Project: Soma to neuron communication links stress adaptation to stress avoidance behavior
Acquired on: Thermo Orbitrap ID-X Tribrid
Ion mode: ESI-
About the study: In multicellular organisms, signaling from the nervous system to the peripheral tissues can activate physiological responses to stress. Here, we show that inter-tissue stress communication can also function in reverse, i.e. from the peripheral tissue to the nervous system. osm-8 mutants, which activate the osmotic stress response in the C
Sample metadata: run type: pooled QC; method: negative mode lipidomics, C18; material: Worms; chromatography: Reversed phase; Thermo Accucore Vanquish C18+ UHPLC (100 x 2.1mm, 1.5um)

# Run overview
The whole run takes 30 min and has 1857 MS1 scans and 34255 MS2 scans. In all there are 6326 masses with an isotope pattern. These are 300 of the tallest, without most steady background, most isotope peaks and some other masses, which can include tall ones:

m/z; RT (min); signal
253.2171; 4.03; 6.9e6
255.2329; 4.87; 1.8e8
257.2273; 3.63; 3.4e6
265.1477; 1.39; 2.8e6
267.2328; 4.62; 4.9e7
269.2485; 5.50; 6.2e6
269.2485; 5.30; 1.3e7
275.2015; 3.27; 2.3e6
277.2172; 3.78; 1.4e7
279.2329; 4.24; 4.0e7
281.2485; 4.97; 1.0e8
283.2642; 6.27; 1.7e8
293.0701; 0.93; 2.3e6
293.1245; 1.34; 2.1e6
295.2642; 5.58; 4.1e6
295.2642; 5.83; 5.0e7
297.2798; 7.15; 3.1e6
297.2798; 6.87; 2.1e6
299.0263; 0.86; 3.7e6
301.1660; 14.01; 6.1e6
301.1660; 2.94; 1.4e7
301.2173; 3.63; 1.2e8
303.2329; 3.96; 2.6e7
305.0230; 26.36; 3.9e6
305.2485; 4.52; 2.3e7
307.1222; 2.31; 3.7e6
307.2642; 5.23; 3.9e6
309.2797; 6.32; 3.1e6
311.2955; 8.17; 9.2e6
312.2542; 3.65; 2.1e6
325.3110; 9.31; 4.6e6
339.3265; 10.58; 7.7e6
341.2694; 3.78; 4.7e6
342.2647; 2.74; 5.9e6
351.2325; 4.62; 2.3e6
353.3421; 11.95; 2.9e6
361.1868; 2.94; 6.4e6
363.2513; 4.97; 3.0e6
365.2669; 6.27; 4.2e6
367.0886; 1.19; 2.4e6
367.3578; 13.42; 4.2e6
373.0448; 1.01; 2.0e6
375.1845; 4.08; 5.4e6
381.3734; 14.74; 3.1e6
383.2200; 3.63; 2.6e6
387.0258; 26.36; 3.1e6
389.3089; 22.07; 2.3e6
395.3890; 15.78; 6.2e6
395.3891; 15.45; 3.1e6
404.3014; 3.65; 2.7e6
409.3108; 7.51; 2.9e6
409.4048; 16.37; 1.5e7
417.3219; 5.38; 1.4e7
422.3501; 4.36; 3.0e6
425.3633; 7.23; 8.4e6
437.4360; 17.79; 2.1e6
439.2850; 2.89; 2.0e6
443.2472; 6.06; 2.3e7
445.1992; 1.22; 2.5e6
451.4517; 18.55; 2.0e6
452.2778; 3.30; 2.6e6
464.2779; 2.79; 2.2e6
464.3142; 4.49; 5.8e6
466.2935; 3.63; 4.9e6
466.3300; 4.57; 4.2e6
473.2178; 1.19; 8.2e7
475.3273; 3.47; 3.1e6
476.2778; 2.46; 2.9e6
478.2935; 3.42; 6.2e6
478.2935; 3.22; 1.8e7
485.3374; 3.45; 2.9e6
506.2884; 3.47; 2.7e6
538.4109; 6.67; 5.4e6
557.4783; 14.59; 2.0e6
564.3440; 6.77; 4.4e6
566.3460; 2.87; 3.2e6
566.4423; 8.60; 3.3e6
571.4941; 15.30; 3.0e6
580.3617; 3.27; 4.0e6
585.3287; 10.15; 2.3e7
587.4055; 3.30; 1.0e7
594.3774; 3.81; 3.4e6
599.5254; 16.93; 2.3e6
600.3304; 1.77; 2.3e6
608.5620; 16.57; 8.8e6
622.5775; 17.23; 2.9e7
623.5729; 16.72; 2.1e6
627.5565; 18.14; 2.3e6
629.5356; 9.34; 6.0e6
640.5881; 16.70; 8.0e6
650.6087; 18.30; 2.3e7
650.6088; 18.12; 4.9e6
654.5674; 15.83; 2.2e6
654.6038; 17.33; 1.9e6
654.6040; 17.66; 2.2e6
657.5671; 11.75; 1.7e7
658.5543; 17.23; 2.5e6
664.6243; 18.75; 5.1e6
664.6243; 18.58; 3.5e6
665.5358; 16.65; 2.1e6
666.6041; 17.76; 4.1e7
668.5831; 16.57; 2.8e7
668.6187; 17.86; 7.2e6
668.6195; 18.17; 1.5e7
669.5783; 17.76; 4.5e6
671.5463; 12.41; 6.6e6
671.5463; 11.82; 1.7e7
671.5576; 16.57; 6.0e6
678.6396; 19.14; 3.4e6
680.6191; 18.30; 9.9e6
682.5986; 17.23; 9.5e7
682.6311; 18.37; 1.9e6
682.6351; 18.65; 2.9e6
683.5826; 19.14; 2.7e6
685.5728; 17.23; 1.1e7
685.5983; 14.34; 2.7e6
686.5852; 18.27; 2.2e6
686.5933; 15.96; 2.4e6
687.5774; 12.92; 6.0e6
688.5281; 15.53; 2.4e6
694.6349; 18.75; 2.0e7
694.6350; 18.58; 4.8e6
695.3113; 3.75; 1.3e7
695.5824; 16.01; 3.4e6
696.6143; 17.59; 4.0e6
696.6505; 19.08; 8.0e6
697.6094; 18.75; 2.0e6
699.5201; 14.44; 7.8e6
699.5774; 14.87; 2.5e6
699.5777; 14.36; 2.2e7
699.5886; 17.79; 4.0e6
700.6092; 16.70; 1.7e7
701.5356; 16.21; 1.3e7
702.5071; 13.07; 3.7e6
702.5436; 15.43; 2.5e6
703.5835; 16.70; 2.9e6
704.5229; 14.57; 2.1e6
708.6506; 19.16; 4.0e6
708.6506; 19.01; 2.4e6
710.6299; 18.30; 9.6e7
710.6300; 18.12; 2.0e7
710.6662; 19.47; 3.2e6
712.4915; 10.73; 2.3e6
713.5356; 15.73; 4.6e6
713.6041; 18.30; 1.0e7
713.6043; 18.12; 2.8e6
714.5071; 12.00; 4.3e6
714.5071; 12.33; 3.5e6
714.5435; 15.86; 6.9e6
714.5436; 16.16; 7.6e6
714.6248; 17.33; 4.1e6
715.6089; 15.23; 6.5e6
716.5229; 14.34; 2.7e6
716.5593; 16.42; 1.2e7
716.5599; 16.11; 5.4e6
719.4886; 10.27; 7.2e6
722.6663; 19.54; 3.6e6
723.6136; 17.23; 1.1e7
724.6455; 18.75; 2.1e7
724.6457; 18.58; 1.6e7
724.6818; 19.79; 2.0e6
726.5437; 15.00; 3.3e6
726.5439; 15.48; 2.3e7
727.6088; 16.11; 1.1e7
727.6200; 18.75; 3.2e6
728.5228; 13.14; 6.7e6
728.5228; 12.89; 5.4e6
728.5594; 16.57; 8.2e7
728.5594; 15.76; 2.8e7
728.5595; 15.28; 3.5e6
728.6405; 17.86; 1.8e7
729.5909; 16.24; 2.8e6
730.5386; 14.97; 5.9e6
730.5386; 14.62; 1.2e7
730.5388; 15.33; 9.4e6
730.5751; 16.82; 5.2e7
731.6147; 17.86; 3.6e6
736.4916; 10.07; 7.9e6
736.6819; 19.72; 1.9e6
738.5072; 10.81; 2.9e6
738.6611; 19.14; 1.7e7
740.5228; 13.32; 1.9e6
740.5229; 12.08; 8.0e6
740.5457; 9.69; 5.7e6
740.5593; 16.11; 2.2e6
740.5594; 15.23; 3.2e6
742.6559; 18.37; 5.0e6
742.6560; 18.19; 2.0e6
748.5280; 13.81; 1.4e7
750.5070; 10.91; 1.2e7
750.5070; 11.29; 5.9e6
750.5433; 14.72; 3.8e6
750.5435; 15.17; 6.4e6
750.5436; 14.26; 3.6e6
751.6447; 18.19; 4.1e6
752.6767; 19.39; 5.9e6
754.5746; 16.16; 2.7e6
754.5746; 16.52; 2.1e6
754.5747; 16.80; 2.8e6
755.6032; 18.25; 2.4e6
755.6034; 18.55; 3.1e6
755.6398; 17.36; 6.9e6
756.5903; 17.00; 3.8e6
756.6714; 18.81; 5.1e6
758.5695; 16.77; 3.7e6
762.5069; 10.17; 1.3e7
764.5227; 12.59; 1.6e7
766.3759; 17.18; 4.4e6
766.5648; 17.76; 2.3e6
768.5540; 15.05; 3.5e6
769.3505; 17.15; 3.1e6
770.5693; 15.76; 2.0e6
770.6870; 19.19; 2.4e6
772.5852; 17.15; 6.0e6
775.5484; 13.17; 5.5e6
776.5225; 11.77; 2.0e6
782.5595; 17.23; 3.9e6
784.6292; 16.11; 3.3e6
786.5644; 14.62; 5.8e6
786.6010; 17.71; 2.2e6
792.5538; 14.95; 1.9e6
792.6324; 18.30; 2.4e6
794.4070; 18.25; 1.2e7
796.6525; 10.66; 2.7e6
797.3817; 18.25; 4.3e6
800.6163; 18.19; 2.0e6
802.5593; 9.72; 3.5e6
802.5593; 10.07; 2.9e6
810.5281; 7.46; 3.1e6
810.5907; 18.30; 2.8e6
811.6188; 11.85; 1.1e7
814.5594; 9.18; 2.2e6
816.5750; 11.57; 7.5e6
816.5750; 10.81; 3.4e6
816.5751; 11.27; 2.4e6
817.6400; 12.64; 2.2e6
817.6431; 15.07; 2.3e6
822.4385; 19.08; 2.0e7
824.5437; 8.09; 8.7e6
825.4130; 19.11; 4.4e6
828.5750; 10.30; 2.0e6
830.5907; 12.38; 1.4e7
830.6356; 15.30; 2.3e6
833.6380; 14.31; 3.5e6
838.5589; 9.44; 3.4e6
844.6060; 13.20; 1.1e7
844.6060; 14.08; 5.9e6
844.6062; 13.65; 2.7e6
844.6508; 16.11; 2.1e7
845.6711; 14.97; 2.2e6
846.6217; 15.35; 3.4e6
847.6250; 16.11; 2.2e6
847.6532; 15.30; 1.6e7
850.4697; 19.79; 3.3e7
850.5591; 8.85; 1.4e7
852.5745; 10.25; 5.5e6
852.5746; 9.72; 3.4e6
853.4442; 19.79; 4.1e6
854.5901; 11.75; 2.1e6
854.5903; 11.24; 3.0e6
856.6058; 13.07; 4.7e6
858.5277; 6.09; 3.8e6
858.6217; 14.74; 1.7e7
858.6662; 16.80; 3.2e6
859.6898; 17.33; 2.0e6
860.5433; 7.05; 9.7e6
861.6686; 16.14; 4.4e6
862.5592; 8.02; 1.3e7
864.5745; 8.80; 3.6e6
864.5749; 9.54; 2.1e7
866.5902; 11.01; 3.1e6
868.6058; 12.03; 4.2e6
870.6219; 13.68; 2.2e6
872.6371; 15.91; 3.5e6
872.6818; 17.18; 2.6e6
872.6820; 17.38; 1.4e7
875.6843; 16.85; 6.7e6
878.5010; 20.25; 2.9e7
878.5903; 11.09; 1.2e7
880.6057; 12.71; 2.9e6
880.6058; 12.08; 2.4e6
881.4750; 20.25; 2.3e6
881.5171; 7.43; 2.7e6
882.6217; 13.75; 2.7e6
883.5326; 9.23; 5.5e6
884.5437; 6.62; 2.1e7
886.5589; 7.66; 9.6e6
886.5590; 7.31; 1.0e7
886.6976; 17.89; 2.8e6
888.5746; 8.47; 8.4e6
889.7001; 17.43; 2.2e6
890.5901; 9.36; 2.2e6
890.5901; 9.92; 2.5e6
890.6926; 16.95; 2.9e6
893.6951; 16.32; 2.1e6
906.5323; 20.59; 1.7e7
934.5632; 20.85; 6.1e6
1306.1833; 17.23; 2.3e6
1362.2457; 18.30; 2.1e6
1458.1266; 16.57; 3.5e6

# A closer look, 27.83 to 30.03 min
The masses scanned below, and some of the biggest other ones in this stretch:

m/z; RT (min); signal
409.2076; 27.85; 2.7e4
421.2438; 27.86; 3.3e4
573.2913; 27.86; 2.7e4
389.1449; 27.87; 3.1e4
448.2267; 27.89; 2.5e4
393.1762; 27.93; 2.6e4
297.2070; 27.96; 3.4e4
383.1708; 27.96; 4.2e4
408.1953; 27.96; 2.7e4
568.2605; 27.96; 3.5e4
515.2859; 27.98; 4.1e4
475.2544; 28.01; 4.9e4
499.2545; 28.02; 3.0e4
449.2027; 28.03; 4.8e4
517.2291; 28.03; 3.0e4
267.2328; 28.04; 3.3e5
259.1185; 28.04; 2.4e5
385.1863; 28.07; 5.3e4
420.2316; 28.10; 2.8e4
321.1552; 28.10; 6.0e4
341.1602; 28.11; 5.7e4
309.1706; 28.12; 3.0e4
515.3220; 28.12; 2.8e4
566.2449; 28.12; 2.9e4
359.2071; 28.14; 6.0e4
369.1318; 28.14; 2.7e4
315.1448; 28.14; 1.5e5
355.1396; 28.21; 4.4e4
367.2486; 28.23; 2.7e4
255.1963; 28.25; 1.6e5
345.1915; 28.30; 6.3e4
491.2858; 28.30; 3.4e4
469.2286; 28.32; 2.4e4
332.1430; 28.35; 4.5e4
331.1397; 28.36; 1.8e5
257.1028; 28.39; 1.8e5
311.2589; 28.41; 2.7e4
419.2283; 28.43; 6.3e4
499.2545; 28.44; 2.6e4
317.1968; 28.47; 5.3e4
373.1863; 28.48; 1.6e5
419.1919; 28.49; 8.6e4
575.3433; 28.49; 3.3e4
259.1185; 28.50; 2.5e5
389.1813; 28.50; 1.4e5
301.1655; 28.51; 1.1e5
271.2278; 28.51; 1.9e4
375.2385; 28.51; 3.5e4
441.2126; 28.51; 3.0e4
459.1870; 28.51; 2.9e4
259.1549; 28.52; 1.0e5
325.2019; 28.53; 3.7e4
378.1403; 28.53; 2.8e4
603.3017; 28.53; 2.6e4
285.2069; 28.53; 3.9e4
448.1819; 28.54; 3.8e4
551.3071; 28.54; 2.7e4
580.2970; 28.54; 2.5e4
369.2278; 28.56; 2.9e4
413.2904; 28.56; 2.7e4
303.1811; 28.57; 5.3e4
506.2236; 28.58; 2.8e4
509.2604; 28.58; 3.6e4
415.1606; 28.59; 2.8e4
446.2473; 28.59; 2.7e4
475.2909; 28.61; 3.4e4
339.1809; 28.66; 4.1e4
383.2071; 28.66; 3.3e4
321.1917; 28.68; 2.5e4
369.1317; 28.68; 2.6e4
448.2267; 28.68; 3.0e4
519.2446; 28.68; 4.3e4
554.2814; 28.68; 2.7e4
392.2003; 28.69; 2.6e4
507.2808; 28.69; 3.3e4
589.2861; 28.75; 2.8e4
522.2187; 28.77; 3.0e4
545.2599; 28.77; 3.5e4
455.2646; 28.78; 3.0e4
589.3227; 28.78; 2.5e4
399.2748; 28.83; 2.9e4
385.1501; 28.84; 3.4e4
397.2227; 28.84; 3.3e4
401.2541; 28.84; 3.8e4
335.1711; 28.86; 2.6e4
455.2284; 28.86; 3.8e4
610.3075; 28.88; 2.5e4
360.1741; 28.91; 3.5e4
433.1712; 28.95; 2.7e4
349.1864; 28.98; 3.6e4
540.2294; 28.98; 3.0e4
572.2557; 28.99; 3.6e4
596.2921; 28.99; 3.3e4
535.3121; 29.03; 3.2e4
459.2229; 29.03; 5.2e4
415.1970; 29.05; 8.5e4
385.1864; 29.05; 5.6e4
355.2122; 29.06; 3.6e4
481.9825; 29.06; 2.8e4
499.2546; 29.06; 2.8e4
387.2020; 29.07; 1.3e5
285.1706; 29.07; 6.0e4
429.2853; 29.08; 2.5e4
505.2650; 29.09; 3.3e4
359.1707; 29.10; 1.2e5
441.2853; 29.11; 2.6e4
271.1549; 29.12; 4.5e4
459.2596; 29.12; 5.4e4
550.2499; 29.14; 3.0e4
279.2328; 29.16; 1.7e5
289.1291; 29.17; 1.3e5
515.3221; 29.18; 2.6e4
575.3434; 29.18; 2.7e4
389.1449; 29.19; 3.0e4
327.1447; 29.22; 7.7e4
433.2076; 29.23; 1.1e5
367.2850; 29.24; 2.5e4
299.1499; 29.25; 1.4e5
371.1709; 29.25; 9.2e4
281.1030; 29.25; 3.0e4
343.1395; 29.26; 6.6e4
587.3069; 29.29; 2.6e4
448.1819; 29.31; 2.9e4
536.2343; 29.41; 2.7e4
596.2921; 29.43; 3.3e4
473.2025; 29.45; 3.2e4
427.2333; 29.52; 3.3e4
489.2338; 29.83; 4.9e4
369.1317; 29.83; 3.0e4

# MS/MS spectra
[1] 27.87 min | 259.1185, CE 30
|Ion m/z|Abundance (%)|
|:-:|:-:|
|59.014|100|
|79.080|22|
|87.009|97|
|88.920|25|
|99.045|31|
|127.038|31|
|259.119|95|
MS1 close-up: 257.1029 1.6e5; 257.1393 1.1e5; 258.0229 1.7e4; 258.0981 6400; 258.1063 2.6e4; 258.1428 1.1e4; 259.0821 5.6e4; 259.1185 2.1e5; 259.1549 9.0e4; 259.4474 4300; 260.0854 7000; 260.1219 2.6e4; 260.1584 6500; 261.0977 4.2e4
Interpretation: C12H19O6-; most likely C11H18O4 as [M+HCOO]-. No structure assigned.
Peak assignments:
59.014 C2H3O2-
87.009 C3H3O3-
99.045 C5H7O2-
259.119 C12H19O6- (precursor)

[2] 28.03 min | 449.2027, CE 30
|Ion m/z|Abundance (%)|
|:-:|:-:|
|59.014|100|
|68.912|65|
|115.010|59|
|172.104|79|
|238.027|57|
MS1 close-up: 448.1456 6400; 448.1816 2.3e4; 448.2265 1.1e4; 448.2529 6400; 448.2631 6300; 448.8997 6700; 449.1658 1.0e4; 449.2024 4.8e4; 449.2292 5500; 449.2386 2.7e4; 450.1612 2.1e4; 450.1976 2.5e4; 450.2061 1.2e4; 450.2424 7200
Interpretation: Best ion formula, uncertain: C20H33O11-. Another ion of the same compound would help confirm this. Some main peaks are unassigned, so the spectrum may be mixed. The spectrum may be mixed.

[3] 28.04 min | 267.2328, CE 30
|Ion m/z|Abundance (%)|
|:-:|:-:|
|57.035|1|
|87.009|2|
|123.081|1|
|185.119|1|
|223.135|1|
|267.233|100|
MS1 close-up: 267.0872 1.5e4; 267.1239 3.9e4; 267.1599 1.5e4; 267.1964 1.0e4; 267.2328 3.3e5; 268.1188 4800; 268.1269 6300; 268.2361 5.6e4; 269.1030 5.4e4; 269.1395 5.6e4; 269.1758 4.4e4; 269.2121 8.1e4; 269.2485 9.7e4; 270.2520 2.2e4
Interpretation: C17H31O2-; most likely C17H32O2 as [M-H]-. No structure assigned.

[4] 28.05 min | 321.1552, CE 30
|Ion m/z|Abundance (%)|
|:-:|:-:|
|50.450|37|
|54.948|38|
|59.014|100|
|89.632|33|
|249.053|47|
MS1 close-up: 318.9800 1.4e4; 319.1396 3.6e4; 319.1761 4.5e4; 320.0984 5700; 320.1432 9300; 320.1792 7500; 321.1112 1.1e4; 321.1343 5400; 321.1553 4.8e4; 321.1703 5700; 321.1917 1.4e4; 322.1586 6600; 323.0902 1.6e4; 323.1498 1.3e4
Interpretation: Best ion formula, uncertain: C14H25O8-. Some main peaks are unassigned, so the spectrum may be mixed.

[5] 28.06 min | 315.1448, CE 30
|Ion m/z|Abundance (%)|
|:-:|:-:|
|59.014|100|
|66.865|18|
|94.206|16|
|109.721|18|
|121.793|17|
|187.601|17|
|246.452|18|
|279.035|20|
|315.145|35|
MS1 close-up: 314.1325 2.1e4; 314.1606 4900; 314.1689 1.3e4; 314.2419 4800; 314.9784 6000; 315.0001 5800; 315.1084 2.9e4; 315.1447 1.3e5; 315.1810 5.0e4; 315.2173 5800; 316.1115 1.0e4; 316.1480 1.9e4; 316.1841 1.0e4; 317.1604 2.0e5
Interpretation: Best ion formula, uncertain: C15H23O7-. This scan alone may not settle the call.

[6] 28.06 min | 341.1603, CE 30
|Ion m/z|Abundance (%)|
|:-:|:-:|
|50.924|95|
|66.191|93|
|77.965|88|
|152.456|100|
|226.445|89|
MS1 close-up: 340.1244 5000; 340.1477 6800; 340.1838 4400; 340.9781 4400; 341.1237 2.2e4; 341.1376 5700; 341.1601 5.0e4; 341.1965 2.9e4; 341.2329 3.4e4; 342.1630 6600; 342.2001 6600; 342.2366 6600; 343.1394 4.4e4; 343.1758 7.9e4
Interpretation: Best ion formula, uncertain: C17H25O7-. This scan alone may not settle the call. Some main peaks are unassigned, so the spectrum may be mixed. The spectrum may be mixed.

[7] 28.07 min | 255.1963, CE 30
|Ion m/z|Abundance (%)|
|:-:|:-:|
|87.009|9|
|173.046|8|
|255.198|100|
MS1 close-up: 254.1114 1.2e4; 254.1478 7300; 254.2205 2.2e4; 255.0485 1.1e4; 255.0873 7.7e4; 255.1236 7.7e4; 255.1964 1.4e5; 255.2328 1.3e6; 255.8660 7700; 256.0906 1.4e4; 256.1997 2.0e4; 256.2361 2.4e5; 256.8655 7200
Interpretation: Best ion formula, uncertain: C15H27O3-. The spectrum may be mixed.
Peak assignments:
87.009 C3H3O3-
255.198 C15H27O3- (precursor)

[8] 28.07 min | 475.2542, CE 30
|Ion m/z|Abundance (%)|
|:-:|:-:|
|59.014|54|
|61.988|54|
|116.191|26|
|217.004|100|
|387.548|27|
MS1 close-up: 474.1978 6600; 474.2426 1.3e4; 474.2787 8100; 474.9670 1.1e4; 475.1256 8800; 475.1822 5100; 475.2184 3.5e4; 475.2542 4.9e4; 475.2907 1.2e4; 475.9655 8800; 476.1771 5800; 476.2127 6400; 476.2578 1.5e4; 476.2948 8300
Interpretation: Best ion formula, uncertain: C23H39O10-. Another ion of the same compound would help confirm this. Some main peaks are unassigned, so the spectrum may be mixed. The spectrum may be mixed.

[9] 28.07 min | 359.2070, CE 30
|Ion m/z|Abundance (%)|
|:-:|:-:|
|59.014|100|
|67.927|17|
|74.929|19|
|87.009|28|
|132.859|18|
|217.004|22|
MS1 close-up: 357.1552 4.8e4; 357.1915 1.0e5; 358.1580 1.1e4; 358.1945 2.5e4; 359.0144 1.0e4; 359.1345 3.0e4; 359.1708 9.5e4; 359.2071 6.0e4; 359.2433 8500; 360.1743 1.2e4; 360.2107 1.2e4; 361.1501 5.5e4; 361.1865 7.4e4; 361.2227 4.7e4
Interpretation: Ion formula C18H31O7-; adduct and structure open. This scan alone may not settle the call. The spectrum may be mixed.
Peak assignments:
59.014 C2H3O2-
87.009 C3H3O3-

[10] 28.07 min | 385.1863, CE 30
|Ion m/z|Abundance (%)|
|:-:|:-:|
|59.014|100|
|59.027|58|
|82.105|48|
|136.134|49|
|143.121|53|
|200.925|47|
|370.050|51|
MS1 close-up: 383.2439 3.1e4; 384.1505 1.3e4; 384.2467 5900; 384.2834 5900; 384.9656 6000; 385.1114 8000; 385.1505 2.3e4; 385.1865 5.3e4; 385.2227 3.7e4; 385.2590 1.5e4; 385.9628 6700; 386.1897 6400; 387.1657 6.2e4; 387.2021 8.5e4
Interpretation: Best ion formula, uncertain: C19H29O8-. This scan alone may not settle the call. Some main peaks are unassigned, so the spectrum may be mixed. The spectrum may be mixed.

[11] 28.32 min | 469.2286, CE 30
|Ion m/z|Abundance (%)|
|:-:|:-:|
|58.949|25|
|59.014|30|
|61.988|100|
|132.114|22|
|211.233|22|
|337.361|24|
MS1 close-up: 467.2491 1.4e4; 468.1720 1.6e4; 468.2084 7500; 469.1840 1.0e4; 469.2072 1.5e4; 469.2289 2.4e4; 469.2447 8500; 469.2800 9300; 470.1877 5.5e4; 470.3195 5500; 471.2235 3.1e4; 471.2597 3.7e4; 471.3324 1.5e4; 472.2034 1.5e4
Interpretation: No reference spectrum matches. No confident formula. The spectrum may be mixed.

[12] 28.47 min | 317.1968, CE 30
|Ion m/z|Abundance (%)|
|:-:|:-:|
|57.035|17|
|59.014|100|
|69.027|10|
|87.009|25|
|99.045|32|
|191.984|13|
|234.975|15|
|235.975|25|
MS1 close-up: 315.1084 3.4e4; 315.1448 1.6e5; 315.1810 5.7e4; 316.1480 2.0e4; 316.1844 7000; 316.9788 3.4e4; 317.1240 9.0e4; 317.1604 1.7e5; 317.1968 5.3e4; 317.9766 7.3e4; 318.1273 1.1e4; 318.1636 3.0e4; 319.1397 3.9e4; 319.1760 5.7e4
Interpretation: Ion formula C16H29O6-; adduct and structure open.
Peak assignments:
57.035 C3H5O-
59.014 C2H3O2-
87.009 C3H3O3-
99.045 C5H7O2-

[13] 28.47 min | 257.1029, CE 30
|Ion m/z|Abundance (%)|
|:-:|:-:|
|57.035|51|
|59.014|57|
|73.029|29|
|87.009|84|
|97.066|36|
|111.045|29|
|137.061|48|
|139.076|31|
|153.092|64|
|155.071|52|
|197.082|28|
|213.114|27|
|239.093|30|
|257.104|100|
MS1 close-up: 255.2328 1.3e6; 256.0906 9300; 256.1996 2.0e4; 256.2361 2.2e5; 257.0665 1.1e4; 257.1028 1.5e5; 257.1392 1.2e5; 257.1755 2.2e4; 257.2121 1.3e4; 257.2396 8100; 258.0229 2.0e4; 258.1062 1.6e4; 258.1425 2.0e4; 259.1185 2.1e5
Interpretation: Ion formula C12H17O6-; adduct and structure open.
Peak assignments:
57.035 C3H5O-
59.014 C2H3O2-
73.029 C3H5O2-
87.009 C3H3O3-
97.066 C6H9O-
111.045 C6H7O2-
137.061 C8H9O2-
139.076 C8H11O2-
153.092 C9H13O2-
155.071 C8H11O3-
197.082 C10H13O4- (loss of C2H4O2)
239.093 C12H15O5- (loss of H2O)
257.104 C12H17O6- (precursor)

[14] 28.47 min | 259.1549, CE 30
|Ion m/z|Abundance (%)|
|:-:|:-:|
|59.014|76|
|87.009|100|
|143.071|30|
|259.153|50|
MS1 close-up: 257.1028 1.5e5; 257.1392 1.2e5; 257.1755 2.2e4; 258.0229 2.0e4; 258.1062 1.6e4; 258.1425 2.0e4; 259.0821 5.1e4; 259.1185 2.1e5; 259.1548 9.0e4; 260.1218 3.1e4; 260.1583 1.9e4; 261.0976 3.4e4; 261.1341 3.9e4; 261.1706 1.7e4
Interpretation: Ion formula C13H23O5-; adduct and structure open.
Peak assignments:
59.014 C2H3O2-
87.009 C3H3O3-
143.071 C7H11O3-
259.153 C13H23O5- (precursor)

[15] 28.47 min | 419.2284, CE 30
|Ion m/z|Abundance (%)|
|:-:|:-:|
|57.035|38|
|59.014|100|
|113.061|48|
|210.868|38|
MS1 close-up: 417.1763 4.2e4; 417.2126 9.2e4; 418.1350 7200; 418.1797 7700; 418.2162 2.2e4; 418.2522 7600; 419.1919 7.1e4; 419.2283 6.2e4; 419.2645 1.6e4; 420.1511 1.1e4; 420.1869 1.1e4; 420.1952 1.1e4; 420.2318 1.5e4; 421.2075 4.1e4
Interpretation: Best ion formula, uncertain: C20H35O9-. The spectrum may be mixed.
Peak assignments:
57.035 C3H5O-
59.014 C2H3O2-
113.061 C6H9O2-

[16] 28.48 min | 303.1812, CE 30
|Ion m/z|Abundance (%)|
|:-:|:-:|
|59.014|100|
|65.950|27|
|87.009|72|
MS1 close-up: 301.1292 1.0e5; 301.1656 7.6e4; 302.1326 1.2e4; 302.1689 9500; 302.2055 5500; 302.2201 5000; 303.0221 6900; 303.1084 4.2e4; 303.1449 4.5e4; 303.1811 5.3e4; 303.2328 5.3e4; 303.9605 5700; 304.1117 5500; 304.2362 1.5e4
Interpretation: Ion formula C15H27O6-; adduct and structure open.
Peak assignments:
59.014 C2H3O2-
87.009 C3H3O3-

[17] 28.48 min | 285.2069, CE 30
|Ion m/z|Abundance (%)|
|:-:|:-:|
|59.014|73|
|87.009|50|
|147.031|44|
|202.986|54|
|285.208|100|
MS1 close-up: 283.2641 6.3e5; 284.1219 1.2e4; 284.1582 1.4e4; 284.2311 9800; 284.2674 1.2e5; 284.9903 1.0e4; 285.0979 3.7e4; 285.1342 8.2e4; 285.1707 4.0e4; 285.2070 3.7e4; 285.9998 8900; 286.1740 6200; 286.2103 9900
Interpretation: Ion formula C16H29O4-; adduct and structure open.
Peak assignments:
59.014 C2H3O2-
87.009 C3H3O3-
285.208 C16H29O4- (precursor)

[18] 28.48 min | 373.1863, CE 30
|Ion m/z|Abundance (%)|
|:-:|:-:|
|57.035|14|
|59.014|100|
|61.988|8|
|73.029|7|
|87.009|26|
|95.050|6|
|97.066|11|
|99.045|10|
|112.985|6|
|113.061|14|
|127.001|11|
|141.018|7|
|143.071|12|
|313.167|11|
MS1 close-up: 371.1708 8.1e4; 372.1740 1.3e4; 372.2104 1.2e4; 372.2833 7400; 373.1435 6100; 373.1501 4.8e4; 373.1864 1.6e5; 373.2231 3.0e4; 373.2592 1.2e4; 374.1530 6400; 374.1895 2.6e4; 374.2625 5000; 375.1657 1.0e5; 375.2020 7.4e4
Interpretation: Ion formula C18H29O8-; adduct and structure open.
Peak assignments:
57.035 C3H5O-
59.014 C2H3O2-
73.029 C3H5O2-
87.009 C3H3O3-
95.050 C6H7O-
97.066 C6H9O-
99.045 C5H7O2-
113.061 C6H9O2-
143.071 C7H11O3-

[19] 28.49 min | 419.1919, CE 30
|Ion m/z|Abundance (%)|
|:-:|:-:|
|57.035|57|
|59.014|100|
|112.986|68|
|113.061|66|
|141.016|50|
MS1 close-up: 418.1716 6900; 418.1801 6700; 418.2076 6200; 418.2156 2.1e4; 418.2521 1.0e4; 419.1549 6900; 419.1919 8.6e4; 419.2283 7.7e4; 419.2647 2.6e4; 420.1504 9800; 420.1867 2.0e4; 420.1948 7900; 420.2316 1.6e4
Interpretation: Ion formula C19H31O10-; adduct and structure open. Another ion of the same compound would help confirm this.
Peak assignments:
57.035 C3H5O-
59.014 C2H3O2-
113.061 C6H9O2-

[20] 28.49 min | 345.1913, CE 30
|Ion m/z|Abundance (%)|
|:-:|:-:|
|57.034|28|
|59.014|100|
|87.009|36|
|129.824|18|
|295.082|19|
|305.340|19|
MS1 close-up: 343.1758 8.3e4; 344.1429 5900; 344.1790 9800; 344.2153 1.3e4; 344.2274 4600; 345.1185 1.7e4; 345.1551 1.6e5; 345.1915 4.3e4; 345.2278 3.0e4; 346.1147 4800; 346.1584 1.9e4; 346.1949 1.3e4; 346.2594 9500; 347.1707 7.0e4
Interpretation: Ion formula C17H29O7-; adduct and structure open.
Peak assignments:
57.034 C3H5O-
59.014 C2H3O2-
87.009 C3H3O3-

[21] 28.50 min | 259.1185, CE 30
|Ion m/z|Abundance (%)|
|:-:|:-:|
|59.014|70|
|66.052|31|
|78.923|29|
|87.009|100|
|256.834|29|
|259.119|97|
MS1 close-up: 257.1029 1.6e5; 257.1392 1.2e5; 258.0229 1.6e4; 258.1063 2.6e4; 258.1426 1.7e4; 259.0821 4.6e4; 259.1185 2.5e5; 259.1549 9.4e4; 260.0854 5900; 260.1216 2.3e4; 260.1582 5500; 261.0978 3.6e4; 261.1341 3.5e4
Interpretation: Ion formula C12H19O6-; adduct and structure open.
Peak assignments:
59.014 C2H3O2-
87.009 C3H3O3-
259.119 C12H19O6- (precursor)

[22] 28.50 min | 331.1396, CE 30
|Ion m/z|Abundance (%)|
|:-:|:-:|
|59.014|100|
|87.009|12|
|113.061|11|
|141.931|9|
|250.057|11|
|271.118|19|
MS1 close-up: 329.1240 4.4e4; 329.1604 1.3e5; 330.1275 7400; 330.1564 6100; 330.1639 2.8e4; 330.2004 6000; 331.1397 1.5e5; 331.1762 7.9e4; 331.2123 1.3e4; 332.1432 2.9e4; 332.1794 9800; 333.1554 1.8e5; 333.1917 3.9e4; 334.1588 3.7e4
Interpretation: Ion formula C15H23O8-; adduct and structure open.
Peak assignments:
59.014 C2H3O2-
87.009 C3H3O3-
113.061 C6H9O2-
271.118 C13H19O6- (loss of C2H4O2)

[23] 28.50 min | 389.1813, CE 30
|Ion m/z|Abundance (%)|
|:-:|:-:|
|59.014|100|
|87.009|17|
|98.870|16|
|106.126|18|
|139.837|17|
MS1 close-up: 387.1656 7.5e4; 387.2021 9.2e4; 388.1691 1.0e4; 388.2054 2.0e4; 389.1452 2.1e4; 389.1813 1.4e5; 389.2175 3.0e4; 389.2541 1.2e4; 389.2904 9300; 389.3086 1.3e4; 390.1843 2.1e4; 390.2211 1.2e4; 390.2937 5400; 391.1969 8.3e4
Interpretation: Ion formula C18H29O9-; adduct and structure open.
Peak assignments:
59.014 C2H3O2-
87.009 C3H3O3-

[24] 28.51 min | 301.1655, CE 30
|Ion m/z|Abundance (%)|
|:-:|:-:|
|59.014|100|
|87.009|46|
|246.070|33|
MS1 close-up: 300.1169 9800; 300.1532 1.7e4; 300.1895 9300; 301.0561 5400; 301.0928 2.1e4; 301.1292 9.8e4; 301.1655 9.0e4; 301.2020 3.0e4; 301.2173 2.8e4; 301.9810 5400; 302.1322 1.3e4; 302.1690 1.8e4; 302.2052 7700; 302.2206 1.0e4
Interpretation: Ion formula C15H25O6-; adduct and structure open.
Peak assignments:
59.014 C2H3O2-
87.009 C3H3O3-

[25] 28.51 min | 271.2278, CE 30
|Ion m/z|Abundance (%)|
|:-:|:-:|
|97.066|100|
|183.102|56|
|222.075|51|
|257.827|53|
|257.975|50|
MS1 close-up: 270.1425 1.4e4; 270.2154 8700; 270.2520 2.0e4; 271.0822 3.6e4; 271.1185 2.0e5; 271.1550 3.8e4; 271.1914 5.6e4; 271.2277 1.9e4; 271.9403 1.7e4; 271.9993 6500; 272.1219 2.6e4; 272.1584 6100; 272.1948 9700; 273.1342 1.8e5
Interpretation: Best ion formula, uncertain: C16H31O3-. The spectrum may be mixed.

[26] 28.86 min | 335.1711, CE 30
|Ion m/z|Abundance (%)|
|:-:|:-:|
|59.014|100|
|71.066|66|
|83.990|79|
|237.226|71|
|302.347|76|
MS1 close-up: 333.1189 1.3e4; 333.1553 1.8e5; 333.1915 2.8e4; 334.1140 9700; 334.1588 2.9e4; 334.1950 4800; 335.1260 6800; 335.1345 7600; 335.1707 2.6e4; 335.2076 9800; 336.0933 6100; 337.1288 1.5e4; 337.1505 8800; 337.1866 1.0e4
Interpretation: Best ion formula, uncertain: C15H27O8-. Another ion of the same compound would help confirm this. Some main peaks are unassigned, so the spectrum may be mixed.

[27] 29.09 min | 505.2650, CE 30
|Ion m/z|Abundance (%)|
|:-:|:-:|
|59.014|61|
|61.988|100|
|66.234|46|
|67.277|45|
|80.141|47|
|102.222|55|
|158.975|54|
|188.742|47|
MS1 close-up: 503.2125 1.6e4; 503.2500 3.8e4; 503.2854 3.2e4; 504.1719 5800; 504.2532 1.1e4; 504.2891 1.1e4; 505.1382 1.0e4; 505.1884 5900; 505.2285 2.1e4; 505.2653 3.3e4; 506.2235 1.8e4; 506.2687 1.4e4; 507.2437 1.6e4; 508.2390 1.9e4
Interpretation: Best ion formula, uncertain: C24H41O11-. Another ion of the same compound would help confirm this. Some main peaks are unassigned, so the spectrum may be mixed. The spectrum may be mixed.

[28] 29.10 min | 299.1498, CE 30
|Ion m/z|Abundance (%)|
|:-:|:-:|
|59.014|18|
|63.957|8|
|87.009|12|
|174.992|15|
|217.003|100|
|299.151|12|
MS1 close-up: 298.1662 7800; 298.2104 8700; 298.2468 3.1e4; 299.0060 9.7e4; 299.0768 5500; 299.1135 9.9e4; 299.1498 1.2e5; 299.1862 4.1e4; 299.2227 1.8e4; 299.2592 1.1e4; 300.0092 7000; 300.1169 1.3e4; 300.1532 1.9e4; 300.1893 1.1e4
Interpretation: Best ion formula, uncertain: C15H23O6-. Another ion of the same compound would help confirm this. Some main peaks are unassigned, so the spectrum may be mixed. The spectrum may be mixed.

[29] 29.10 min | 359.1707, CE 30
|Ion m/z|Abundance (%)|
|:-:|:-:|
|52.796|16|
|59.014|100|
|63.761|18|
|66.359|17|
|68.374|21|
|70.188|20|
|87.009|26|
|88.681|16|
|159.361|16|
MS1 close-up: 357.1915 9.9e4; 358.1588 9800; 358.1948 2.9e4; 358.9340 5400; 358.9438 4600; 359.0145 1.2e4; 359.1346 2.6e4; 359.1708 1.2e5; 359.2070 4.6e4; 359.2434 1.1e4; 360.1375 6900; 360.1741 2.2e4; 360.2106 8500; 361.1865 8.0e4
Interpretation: Ion formula C17H27O8-; adduct and structure open.
Peak assignments:
59.014 C2H3O2-
87.009 C3H3O3-

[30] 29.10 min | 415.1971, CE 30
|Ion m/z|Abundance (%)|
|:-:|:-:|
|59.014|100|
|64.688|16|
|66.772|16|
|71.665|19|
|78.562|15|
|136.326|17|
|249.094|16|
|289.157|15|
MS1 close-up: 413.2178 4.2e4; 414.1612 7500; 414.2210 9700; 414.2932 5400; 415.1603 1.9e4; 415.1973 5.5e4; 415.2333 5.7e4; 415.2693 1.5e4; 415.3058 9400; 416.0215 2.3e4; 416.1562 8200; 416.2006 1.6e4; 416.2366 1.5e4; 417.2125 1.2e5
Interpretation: Best ion formula, uncertain: C20H31O9-. This scan alone may not settle the call. Some main peaks are unassigned, so the spectrum may be mixed. The spectrum may be mixed.

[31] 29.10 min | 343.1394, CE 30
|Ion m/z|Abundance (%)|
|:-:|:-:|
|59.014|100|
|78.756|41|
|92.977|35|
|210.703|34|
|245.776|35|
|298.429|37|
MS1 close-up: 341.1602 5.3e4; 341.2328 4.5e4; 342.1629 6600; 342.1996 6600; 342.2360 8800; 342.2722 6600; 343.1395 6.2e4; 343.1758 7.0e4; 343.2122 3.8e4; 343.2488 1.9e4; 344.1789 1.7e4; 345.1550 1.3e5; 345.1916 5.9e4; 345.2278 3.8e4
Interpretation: Best ion formula, uncertain: C16H23O8-. Some main peaks are unassigned, so the spectrum may be mixed. The spectrum may be mixed.

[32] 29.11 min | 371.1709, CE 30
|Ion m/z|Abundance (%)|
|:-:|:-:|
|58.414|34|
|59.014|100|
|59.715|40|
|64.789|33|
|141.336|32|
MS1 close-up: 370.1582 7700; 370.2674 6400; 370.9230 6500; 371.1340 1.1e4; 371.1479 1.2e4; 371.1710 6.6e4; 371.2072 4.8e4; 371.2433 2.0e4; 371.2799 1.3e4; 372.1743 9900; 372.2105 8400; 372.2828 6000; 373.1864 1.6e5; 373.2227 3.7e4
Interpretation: Ion formula C18H27O8-; adduct and structure open. This scan alone may not settle the call. Some main peaks are unassigned, so the spectrum may be mixed. The spectrum may be mixed.

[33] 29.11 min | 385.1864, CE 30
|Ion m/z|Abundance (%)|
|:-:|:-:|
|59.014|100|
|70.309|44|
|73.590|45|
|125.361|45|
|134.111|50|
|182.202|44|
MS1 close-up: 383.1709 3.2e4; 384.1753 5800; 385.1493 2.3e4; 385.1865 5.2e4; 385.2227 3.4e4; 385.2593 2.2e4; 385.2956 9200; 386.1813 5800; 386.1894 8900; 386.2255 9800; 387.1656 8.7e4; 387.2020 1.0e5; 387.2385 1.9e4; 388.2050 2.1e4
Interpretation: Ion formula C19H29O8-; adduct and structure open. This scan alone may not settle the call. Some main peaks are unassigned, so the spectrum may be mixed. The spectrum may be mixed.

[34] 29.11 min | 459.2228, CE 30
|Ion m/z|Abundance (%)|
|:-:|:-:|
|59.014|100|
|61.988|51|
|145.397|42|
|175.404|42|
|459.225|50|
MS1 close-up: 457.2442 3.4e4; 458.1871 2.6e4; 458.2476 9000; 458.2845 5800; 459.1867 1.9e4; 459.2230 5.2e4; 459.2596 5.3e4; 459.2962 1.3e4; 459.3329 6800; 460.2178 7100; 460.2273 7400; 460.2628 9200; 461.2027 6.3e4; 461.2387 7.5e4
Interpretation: Best ion formula, uncertain: C22H35O10-. This scan alone may not settle the call. The spectrum may be mixed.

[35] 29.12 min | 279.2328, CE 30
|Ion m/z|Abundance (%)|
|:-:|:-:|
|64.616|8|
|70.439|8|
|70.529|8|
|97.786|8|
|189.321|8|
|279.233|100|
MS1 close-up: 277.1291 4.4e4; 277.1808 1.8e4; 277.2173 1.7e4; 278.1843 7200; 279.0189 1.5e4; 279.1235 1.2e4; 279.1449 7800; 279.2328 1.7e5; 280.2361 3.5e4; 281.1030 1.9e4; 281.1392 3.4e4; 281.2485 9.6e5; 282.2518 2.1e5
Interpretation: Ion formula C18H31O2-; adduct and structure open. This scan alone may not settle the call.

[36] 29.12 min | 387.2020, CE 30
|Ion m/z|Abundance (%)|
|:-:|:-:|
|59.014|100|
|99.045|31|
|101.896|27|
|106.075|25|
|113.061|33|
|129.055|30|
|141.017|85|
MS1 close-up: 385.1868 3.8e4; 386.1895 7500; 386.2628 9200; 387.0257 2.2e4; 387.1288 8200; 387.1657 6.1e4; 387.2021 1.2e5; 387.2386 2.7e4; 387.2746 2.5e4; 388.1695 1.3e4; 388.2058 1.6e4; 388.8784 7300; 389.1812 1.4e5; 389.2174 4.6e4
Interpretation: Best ion formula, uncertain: C19H31O8-. The spectrum may be mixed.
Peak assignments:
59.014 C2H3O2-
99.045 C5H7O2-
113.061 C6H9O2-
129.055 C6H9O3-

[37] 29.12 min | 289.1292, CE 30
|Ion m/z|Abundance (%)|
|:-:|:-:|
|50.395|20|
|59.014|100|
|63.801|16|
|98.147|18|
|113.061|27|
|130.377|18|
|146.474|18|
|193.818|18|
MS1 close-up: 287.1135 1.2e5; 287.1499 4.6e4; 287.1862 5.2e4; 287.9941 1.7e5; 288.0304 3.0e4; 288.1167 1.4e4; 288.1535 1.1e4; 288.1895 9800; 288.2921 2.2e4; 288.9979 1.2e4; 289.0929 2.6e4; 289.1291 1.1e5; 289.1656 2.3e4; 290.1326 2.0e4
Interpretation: Best ion formula, uncertain: C13H21O7-.
Peak assignments:
59.014 C2H3O2-
113.061 C6H9O2-

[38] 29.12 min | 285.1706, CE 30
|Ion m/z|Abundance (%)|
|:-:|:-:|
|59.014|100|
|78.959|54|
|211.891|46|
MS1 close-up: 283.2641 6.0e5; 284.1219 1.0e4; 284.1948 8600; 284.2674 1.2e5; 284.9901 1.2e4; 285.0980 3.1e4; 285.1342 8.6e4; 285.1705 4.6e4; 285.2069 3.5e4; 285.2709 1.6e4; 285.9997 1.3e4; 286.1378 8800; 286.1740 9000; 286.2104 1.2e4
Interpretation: Ion formula C15H25O5-; adduct and structure open. This scan alone may not settle the call. The spectrum may be mixed.

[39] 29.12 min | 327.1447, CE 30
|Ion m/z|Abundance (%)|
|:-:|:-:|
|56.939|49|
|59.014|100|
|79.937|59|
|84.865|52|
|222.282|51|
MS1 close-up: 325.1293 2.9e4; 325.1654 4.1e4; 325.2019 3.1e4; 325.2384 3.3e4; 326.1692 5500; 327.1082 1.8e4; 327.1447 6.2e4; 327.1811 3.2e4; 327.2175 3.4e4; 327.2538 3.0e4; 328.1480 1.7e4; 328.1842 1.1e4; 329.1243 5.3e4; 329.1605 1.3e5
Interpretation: Best ion formula, uncertain: C16H23O7-. This scan alone may not settle the call. Some main peaks are unassigned, so the spectrum may be mixed. The spectrum may be mixed.

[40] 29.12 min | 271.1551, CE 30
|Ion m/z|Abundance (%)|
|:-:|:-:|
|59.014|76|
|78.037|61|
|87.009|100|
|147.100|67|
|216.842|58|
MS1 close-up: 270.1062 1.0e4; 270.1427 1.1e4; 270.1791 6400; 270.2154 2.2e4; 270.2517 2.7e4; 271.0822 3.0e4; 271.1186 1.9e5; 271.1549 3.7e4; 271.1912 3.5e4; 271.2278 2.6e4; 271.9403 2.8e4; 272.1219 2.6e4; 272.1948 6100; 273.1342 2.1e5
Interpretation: Best ion formula, uncertain: C14H23O5-. This scan alone may not settle the call. The spectrum may be mixed.

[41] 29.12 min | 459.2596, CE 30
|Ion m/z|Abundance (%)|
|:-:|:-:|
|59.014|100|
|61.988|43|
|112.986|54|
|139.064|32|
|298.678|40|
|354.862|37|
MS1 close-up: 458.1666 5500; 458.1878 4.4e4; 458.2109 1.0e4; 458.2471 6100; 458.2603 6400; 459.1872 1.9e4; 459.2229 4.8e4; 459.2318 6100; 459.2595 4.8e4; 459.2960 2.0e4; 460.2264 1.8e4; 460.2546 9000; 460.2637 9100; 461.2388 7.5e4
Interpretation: Best ion formula, uncertain: C23H39O9-. This scan alone may not settle the call. Some main peaks are unassigned, so the spectrum may be mixed. The spectrum may be mixed.

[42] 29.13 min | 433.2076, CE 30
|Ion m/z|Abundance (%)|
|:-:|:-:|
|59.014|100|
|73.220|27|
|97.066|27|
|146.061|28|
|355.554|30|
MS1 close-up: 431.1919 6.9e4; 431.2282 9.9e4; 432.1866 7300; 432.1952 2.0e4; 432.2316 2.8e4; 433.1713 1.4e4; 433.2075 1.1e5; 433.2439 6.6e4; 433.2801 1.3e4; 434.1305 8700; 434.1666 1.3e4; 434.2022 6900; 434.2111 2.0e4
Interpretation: Ion formula C20H33O10-; adduct and structure open. This scan alone may not settle the call.
Peak assignments:
59.014 C2H3O2-
97.066 C6H9O-

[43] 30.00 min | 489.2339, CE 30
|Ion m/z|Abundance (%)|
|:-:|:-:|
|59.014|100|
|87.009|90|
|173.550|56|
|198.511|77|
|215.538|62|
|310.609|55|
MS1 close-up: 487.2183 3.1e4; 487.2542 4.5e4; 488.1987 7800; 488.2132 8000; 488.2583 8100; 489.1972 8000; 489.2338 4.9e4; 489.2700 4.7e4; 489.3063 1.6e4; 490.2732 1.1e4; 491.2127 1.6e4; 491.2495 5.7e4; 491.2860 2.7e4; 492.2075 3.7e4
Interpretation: Best ion formula, uncertain: C23H37O11-. Another ion of the same compound would help confirm this. Some main peaks are unassigned, so the spectrum may be mixed. The spectrum may be mixed.

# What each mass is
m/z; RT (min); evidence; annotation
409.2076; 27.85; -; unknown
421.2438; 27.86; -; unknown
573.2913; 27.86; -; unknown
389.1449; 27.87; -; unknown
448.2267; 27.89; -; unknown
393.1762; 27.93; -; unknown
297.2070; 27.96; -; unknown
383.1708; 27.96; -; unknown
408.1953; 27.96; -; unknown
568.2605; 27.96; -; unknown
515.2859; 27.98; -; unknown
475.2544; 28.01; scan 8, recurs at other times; tentatively C23H39O10- (the spectrum may be mixed) (perhaps background, or a peak's tail)
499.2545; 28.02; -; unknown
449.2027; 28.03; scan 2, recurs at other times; tentatively C20H33O11- (the spectrum may be mixed) (perhaps background, or a peak's tail)
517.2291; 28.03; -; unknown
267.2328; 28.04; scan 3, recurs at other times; probably C17H32O2 [M-H]- (perhaps background, or a peak's tail)
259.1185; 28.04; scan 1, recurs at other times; probably C11H18O4 [M+HCOO]- (perhaps background, or a peak's tail)
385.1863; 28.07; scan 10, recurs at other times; tentatively C19H29O8- (the spectrum may be mixed) (perhaps background, or a peak's tail)
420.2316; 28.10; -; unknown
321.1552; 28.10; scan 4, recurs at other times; tentatively C14H25O8- (the spectrum may be mixed) (perhaps background, or a peak's tail)
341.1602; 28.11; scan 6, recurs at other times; tentatively C17H25O7- (the spectrum may be mixed) (perhaps background, or a peak's tail)
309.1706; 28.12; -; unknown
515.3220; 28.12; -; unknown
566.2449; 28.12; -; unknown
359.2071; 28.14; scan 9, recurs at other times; probably C18H31O7- (the spectrum may be mixed) (perhaps background, or a peak's tail)
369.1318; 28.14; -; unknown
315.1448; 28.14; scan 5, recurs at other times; tentatively C15H23O7- (perhaps background, or a peak's tail)
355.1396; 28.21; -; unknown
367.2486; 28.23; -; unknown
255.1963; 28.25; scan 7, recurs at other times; tentatively C15H27O3- (the spectrum may be mixed) (perhaps background, or a peak's tail)
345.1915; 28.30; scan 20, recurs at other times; C17H29O7- (perhaps background, or a peak's tail)
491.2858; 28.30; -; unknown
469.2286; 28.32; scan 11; unknown
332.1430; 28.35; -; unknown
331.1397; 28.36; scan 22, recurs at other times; C15H23O8- (perhaps background, or a peak's tail)
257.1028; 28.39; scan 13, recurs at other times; C12H17O6- (perhaps background, or a peak's tail)
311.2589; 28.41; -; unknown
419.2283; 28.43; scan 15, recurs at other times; tentatively C20H35O9- (the spectrum may be mixed) (perhaps background, or a peak's tail)
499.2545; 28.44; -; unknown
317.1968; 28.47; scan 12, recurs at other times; C16H29O6- (perhaps background, or a peak's tail)
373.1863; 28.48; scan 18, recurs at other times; C18H29O8- (perhaps background, or a peak's tail)
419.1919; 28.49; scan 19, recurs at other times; probably C19H31O10- (perhaps background, or a peak's tail)
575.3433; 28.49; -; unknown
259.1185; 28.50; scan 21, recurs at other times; C12H19O6- (perhaps background, or a peak's tail)
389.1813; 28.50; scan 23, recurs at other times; C18H29O9- (perhaps background, or a peak's tail)
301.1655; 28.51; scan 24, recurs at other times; C15H25O6- (perhaps background, or a peak's tail)
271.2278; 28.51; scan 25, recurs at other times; tentatively C16H31O3- (the spectrum may be mixed) (perhaps background, or a peak's tail)
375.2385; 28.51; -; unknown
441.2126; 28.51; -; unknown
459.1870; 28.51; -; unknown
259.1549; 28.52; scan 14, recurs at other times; C13H23O5- (perhaps background, or a peak's tail)
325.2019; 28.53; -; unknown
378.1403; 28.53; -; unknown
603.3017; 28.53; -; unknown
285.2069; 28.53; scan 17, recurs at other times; C16H29O4- (perhaps background, or a peak's tail)
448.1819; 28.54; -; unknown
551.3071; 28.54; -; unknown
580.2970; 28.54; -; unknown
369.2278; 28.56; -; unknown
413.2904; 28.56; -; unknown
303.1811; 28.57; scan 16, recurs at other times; C15H27O6- (perhaps background, or a peak's tail)
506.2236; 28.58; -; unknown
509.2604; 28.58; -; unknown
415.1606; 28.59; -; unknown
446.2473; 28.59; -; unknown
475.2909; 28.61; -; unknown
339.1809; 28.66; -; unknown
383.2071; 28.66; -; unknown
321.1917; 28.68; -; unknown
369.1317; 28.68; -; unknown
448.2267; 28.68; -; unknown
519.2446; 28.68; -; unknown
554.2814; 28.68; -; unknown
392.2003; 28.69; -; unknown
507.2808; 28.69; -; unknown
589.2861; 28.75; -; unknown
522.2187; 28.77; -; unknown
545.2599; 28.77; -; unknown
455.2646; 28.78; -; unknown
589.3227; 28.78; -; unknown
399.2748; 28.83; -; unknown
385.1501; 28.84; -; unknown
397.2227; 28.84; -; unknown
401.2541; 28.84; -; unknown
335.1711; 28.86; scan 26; tentatively C15H27O8- (the spectrum may be mixed)
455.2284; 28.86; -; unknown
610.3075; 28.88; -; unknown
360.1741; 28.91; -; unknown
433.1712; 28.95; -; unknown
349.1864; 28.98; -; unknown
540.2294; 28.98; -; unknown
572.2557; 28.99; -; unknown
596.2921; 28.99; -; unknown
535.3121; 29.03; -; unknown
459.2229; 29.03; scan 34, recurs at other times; tentatively C22H35O10- (the spectrum may be mixed) (perhaps background, or a peak's tail)
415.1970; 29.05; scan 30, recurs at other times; tentatively C20H31O9- (the spectrum may be mixed) (perhaps background, or a peak's tail)
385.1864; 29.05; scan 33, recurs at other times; probably C19H29O8- (the spectrum may be mixed) (perhaps background, or a peak's tail)
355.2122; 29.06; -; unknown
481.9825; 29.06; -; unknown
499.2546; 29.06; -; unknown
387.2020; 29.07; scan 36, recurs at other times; tentatively C19H31O8- (the spectrum may be mixed) (perhaps background, or a peak's tail)
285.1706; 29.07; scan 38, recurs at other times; probably C15H25O5- (the spectrum may be mixed) (perhaps background, or a peak's tail)
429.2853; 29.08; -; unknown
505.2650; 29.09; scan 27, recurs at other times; tentatively C24H41O11- (the spectrum may be mixed) (perhaps background, or a peak's tail)
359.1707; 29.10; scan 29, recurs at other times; C17H27O8- (perhaps background, or a peak's tail)
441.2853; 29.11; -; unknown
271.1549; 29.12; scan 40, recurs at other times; tentatively C14H23O5- (the spectrum may be mixed) (perhaps background, or a peak's tail)
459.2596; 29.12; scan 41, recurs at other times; tentatively C23H39O9- (the spectrum may be mixed) (perhaps background, or a peak's tail)
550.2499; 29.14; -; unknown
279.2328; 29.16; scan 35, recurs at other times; probably C18H31O2- (perhaps background, or a peak's tail)
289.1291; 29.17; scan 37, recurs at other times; tentatively C13H21O7- (perhaps background, or a peak's tail)
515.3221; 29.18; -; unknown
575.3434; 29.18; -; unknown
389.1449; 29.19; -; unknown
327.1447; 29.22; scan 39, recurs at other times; tentatively C16H23O7- (the spectrum may be mixed) (perhaps background, or a peak's tail)
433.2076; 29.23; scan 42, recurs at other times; probably C20H33O10- (perhaps background, or a peak's tail)
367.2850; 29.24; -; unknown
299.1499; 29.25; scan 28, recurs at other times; tentatively C15H23O6- (the spectrum may be mixed) (perhaps background, or a peak's tail)
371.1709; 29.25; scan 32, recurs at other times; probably C18H27O8- (the spectrum may be mixed) (perhaps background, or a peak's tail)
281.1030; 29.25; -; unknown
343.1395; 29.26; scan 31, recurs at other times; tentatively C16H23O8- (the spectrum may be mixed) (perhaps background, or a peak's tail)
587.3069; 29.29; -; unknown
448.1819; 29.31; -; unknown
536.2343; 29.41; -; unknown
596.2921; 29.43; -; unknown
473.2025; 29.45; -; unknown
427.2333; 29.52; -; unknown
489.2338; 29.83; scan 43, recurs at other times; tentatively C23H37O11- (the spectrum may be mixed) (perhaps background, or a peak's tail)
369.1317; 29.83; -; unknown